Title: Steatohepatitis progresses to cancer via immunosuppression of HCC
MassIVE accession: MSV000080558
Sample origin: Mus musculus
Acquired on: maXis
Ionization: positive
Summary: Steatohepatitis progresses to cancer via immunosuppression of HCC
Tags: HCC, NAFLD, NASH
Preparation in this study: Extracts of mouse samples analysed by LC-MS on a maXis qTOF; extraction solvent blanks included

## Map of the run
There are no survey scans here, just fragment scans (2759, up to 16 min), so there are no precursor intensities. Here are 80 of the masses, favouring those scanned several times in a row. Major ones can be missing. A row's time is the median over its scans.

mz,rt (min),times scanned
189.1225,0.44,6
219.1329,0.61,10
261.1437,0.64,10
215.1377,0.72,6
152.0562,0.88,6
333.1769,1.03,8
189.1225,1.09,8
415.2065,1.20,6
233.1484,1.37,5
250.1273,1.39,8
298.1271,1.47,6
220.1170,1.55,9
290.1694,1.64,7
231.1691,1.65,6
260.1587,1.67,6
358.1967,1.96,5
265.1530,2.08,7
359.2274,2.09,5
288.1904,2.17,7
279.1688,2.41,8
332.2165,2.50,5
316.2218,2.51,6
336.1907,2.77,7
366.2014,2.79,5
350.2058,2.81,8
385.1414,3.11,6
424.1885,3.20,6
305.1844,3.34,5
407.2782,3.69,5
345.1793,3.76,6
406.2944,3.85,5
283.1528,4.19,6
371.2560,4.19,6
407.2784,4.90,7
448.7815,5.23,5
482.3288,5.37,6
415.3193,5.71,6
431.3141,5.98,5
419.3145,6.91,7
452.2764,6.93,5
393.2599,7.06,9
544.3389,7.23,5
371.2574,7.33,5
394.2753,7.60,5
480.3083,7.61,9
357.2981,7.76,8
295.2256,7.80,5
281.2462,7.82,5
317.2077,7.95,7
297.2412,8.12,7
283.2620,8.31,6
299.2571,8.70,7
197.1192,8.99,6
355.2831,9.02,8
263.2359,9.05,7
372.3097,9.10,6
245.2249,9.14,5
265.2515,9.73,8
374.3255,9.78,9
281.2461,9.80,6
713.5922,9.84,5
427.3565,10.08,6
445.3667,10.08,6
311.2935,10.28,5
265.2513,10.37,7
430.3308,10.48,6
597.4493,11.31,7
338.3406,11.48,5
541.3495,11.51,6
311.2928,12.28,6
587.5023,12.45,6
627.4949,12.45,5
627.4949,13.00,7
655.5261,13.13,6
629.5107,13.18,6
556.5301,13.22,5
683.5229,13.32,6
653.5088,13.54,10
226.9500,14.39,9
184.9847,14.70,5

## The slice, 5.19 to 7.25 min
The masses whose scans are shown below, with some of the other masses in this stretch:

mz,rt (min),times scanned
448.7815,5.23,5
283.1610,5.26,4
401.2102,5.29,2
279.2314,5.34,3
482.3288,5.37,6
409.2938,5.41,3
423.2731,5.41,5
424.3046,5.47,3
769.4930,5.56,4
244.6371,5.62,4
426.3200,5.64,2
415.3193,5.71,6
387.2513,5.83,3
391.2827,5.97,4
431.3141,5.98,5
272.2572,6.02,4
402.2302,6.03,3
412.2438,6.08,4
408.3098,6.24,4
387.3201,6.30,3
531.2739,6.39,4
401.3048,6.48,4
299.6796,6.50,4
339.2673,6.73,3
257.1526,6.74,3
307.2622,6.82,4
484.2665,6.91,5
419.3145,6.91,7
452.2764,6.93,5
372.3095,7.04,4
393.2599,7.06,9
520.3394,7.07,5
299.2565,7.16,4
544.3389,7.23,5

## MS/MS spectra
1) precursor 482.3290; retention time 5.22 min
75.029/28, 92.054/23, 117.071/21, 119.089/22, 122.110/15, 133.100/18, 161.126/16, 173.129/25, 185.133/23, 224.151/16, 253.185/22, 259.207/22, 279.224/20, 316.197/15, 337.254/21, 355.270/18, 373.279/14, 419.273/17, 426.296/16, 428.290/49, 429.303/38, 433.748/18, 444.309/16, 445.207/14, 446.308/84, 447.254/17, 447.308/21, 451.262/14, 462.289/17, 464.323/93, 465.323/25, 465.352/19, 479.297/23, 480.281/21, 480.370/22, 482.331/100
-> Composition C27H48NO4S+; not identified further. This scan alone may not settle the call.

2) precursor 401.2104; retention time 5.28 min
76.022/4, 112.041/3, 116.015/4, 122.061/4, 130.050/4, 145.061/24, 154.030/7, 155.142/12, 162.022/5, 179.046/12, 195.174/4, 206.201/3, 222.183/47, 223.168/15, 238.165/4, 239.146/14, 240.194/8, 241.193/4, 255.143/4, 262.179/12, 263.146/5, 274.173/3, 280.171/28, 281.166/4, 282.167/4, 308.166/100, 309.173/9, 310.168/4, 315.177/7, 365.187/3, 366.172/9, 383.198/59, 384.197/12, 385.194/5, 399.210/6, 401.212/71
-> Likely formula C19H32N2O5S ([M+H]+, ion C19H33N2O5S+). Estimated probability 0.80.
Peaks:
- 401.212 precursor
- 383.198 C19H31N2O4S+ loss of H2O
- 366.172 C19H28NO4S+ loss of H2O + NH3
- 309.173 C14H29O5S+ loss of C5H4N2
- 308.166 C17H26NO2S+ loss of C2H7NO3
- 282.167 C15H24NO4+
- 280.171 C16H26NOS+
- 263.146 C16H23OS+
- 262.179 C16H24NO2+
- 240.194 C14H26NO2+
- 239.146 C14H23OS+
- 223.168 C14H23O2+
- 222.183 C14H24NO+
- 195.174 C13H23O+
- 179.046 C8H7N2O3+
- 162.022 C5H8NO3S+
- 155.142 C10H19O+
- 145.061 C5H9N2O3+
- 130.050 C5H8NO3+

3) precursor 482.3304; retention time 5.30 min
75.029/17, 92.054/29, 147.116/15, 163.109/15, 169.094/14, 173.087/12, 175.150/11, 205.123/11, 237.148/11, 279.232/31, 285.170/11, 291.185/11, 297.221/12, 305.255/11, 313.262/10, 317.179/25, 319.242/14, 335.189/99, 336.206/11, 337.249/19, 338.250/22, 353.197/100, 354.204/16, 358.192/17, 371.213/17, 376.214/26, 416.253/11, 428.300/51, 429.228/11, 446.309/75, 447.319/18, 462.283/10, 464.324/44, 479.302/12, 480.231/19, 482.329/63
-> Composition C27H48NO4S+; not identified further. Estimated probability 0.97. Class: Steroids and steroid derivatives. This scan alone may not settle the call.
Peaks:
- 482.329 precursor
- 446.309 C27H44NO2S+ loss of 2 H2O
- 428.300 C27H42NOS+ loss of 3 H2O
- 338.250 C20H36NOS+
- 337.249 C24H33O+
- 317.179 C16H29O4S+
- 279.232 C18H31O2+
- 237.148 C14H21O3+
- 205.123 C13H17O2+
- 175.150 C10H23S+
- 147.116 C11H15+

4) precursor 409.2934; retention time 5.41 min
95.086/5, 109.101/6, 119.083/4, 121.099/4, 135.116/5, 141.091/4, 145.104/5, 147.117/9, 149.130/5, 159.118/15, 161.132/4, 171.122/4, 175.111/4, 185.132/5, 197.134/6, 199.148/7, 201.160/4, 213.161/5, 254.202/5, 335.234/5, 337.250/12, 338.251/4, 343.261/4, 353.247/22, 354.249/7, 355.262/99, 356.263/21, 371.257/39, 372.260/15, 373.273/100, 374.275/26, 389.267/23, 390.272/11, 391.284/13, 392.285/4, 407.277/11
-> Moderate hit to Muricholic acid, C1CC2C3C(O)C(O)C4CC(O)CCC4(C)C3CCC2(C)C1C(C)CCC(=O)O; C24H40O5 as [M+H]+. The formula is firmer than the structure. The spectrum does not separate it from cholic acid (CC(CCC(=O)O)C1CCC2C3C(O)CC4CC(O)CCC4(C)C3CC(O)C12C). Belongs to Lipids and lipid-like molecules > Steroids and steroid derivatives.
Peaks:
- 391.284 C24H39O4+ loss of H2O
- 373.273 C24H37O3+ loss of 2 H2O
- 355.262 C24H35O2+ loss of 3 H2O
- 343.261 C23H35O2+
- 337.250 C24H33O+
- 199.148 C15H19+
- 161.132 C12H17+
- 159.118 C12H15+
- 147.117 C11H15+

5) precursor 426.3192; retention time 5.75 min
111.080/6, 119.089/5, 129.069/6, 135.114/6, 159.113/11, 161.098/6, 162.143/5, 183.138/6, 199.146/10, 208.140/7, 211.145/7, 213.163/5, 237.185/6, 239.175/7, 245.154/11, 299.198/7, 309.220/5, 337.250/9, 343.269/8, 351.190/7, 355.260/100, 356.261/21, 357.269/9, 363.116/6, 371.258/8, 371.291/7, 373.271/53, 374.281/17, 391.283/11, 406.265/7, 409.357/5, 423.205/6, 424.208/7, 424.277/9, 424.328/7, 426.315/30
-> Composition C24H44NO5+; not identified further. Estimated probability 0.99. Class: Steroids and steroid derivatives.
Peaks:
- 391.283 C24H39O4+ loss of H2O + NH3
- 373.271 C24H37O3+ loss of 2 H2O + NH3
- 355.260 C24H35O2+
- 337.250 C24H33O+
- 309.220 C22H29O+
- 237.185 C15H25O2+
- 213.163 C16H21+
- 199.146 C15H19+
- 183.138 C11H19O2+
- 129.069 C10H9+
- 111.080 C7H11O+

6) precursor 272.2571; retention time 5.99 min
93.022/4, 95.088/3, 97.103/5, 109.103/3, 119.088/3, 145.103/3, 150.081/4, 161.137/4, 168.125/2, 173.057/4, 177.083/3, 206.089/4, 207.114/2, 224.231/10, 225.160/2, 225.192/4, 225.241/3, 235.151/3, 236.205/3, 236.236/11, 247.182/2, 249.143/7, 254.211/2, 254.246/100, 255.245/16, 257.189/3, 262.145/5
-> Likely formula C16H33NO2 ([M+H]+, ion C16H34NO2+). This scan alone may not settle the call. Estimated probability 0.77.
Peaks:
- 254.246 C16H32NO+ loss of H2O
- 236.236 C16H30N+ loss of 2 H2O

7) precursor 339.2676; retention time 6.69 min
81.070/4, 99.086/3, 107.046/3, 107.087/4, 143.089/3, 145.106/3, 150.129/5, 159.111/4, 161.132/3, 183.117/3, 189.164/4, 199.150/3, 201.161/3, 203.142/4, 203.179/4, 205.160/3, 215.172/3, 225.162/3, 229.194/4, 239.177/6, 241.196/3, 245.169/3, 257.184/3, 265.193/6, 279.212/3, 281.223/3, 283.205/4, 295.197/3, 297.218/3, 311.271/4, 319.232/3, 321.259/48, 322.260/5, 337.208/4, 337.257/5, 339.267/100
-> Ion formula probably C24H35O+. Estimated probability 0.59.
Peaks:
- 339.267 precursor
- 321.259 C24H33+ loss of H2O
- 311.271 C23H35+ loss of CO
- 283.205 C20H27O+ loss of C4H8
- 279.212 C21H27+ loss of C3H8O
- 265.193 C20H25+ loss of C4H10O
- 241.196 C18H25+ loss of C6H10O
- 239.177 C18H23+
- 229.194 C17H25+
- 225.162 C17H21+
- 205.160 C14H21O+
- 203.179 C15H23+
- 203.142 C14H19O+
- 189.164 C14H21+
- 183.117 C14H15+
- 161.132 C12H17+
- 107.087 C8H11+
- 81.070 C6H9+

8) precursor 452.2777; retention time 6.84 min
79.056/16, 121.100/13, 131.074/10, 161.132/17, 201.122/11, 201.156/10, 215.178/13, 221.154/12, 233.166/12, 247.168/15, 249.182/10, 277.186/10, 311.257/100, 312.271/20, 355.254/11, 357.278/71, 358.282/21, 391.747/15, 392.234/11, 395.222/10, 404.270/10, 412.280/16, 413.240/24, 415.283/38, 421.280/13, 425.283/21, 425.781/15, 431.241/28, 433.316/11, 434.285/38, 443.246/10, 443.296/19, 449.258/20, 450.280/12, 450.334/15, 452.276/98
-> Fragments are those of a lysophosphatidylethanolamine. Mass fits LPE 16:1, C21H42NO7P, as [M+H]+.
Peaks:
- 452.276 precursor
- 311.257 C19H35O3+
- 247.168 C16H23O2+
- 221.154 C14H21O2+
- 215.178 C16H23+
- 161.132 C12H17+
- 121.100 C9H13+

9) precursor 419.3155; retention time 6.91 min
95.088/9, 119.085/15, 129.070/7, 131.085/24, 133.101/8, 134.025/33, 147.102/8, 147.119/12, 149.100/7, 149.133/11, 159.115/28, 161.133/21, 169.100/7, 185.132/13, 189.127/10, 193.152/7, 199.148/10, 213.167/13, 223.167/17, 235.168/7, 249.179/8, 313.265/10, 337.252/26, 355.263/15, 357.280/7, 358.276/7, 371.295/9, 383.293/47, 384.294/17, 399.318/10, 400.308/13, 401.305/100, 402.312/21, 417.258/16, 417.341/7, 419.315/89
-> Composition C26H43O4+; not identified further. Estimated probability 0.91.
Peaks:
- 419.315 precursor
- 401.305 C26H41O3+ loss of H2O
- 383.293 C26H39O2+ loss of 2 H2O
- 371.295 C25H39O2+ loss of CH4O2
- 357.280 C24H37O2+ loss of C2H6O2
- 355.263 C24H35O2+
- 337.252 C24H33O+
- 235.168 C15H23O2+
- 223.167 C14H23O2+
- 199.148 C15H19+
- 189.127 C13H17O+
- 185.132 C14H17+
- 169.100 C13H13+
- 161.133 C12H17+
- 159.115 C12H15+
- 149.133 C11H17+
- 147.102 C7H15O3+
- 133.101 C10H13+
- 131.085 C10H11+
- 129.070 C10H9+
- 119.085 C9H11+
Chance of each structure for C26H42O4 [M+H]+:
- 14% CCC1C(=O)C2C3CCC(C(C)CCC(=O)O)C3(C)CCC2C2(C)CCC(O)CC12
- 86% not listed

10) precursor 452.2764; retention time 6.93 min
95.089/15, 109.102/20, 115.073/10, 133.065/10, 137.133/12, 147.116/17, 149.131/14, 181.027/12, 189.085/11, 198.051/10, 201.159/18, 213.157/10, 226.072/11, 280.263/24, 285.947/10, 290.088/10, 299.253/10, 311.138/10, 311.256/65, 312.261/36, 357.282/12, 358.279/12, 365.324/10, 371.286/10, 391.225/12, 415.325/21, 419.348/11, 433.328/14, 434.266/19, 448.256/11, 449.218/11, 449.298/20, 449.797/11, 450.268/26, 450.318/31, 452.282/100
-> LPE 16:1, C21H42NO7P, [M+H]+; lysophosphatidylethanolamine by its class-specific fragments.
Peaks:
- 434.266 C21H41NO6P+ loss of H2O
- 391.225 C19H36O6P+ loss of C2H7NO
- 311.256 C19H35O3+
- 280.263 C18H34NO+
- 198.051 C5H13NO5P+
- 149.131 C11H17+
- 147.116 C11H15+
- 137.133 C10H17+
- 133.065 C9H9O+
- 109.102 C8H13+

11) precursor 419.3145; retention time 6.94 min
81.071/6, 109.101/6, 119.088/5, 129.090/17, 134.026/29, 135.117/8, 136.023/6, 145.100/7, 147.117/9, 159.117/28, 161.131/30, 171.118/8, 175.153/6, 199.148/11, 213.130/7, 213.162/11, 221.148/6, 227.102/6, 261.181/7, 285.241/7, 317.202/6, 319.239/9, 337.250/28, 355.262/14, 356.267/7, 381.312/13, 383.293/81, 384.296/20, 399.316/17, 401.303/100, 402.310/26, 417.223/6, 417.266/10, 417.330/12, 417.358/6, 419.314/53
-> Composition C26H43O4+; not identified further. Estimated probability 1.00. Class: Steroids and steroid derivatives.
Peaks:
- 419.314 precursor
- 401.303 C26H41O3+ loss of H2O
- 383.293 C26H39O2+ loss of 2 H2O
- 355.262 C24H35O2+
- 337.250 C24H33O+
- 319.239 C24H31+
- 285.241 C17H33O3+
- 213.162 C16H21+
- 199.148 C15H19+
- 171.118 C13H15+
- 161.131 C12H17+
- 159.117 C12H15+
- 147.117 C11H15+
- 145.100 C11H13+
- 135.117 C10H15+
- 129.090 C7H13O2+
- 109.101 C8H13+
- 81.071 C6H9+

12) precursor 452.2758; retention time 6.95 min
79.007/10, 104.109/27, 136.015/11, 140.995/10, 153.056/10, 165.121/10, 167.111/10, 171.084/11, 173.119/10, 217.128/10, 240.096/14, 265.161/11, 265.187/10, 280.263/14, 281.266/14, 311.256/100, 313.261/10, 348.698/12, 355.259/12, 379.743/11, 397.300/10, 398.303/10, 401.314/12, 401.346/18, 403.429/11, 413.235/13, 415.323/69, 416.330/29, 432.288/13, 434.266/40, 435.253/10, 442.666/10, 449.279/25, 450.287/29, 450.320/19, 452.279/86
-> [M+H]+ of LPE 16:1, C21H42NO7P (rule-based lipid annotation).
Peaks:
- 452.279 precursor
- 435.253 C21H40O7P+ loss of NH3
- 434.266 C21H41NO6P+ loss of H2O
- 355.259 C17H40O5P+ loss of C4H3NO2
- 311.256 C19H35O3+
- 280.263 C18H34NO+
- 153.056 C8H9O3+
- 140.995 C2H6O5P+
- 136.015 C3H7NO3P+

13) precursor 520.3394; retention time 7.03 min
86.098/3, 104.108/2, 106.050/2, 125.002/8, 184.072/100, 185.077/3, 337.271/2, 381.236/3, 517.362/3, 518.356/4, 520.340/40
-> Fragments are those of a lysophosphatidylcholine. Mass fits LPC 18:2, C26H50NO7P, as [M+H]+.
Peaks:
- 520.340 precursor
- 184.072 C5H15NO4P+

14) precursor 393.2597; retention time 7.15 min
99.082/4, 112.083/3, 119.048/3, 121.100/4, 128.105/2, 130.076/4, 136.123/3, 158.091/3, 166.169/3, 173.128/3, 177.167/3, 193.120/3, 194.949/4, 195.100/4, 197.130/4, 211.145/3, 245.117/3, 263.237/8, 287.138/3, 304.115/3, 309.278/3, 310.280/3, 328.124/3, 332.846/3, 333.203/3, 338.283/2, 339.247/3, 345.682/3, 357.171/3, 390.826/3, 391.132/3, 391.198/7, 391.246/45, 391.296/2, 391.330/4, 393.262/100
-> Candidate ion formulas, none certain: C21H38NaO5+ 0.08. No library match.

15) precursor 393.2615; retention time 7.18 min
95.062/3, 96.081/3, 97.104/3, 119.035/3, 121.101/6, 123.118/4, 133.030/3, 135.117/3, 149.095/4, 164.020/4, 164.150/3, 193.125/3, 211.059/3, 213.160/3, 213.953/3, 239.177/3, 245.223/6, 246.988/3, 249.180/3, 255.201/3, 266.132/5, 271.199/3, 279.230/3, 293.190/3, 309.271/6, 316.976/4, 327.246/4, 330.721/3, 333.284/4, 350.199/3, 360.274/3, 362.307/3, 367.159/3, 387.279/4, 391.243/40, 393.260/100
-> Fragments with one fitting formula: 135.117 C10H15+, 123.118 C9H15+, 121.101 C9H13+, 96.081 C6H10N+. Formula: undetermined. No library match.

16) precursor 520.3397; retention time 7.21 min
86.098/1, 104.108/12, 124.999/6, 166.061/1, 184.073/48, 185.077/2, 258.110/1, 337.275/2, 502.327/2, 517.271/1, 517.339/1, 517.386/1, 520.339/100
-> lysophosphatidylcholine; LPC 18:2; C26H50NO7P; [M+H]+.
Peaks:
- 520.339 precursor
- 502.327 C26H49NO6P+ loss of H2O
- 337.275 C21H37O3+
- 184.073 C5H15NO4P+
- 124.999 C2H6O4P+
- 104.108 C5H14NO+

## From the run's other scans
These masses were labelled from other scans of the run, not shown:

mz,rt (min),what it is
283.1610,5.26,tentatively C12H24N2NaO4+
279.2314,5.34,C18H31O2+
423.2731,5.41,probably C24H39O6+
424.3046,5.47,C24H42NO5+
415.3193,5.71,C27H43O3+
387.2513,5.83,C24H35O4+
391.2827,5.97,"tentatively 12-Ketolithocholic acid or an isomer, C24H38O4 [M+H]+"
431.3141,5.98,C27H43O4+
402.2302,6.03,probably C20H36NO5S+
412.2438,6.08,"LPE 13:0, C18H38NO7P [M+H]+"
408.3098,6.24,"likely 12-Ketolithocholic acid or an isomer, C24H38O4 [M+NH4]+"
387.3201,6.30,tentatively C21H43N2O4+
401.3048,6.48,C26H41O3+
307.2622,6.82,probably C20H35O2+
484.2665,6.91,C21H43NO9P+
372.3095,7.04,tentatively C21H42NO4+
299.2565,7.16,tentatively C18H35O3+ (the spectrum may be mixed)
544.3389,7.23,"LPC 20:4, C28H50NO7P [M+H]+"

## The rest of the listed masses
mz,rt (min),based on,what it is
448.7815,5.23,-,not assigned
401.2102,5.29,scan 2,probably C19H32N2O5S [M+H]+
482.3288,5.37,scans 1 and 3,probably C27H48NO4S+
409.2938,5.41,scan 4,"tentatively Muricholic acid or an isomer, C24H40O5 [M+H]+"
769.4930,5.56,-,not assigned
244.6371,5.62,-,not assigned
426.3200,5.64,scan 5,C24H44NO5+
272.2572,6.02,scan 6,probably C16H33NO2 [M+H]+
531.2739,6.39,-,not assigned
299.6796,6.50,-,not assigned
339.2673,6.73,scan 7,tentatively C24H35O+
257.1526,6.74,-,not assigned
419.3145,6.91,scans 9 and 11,C26H43O4+
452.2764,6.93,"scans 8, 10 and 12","LPE 16:1, C21H42NO7P [M+H]+"
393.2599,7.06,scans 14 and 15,not assigned
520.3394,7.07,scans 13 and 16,"LPC 18:2, C26H50NO7P [M+H]+"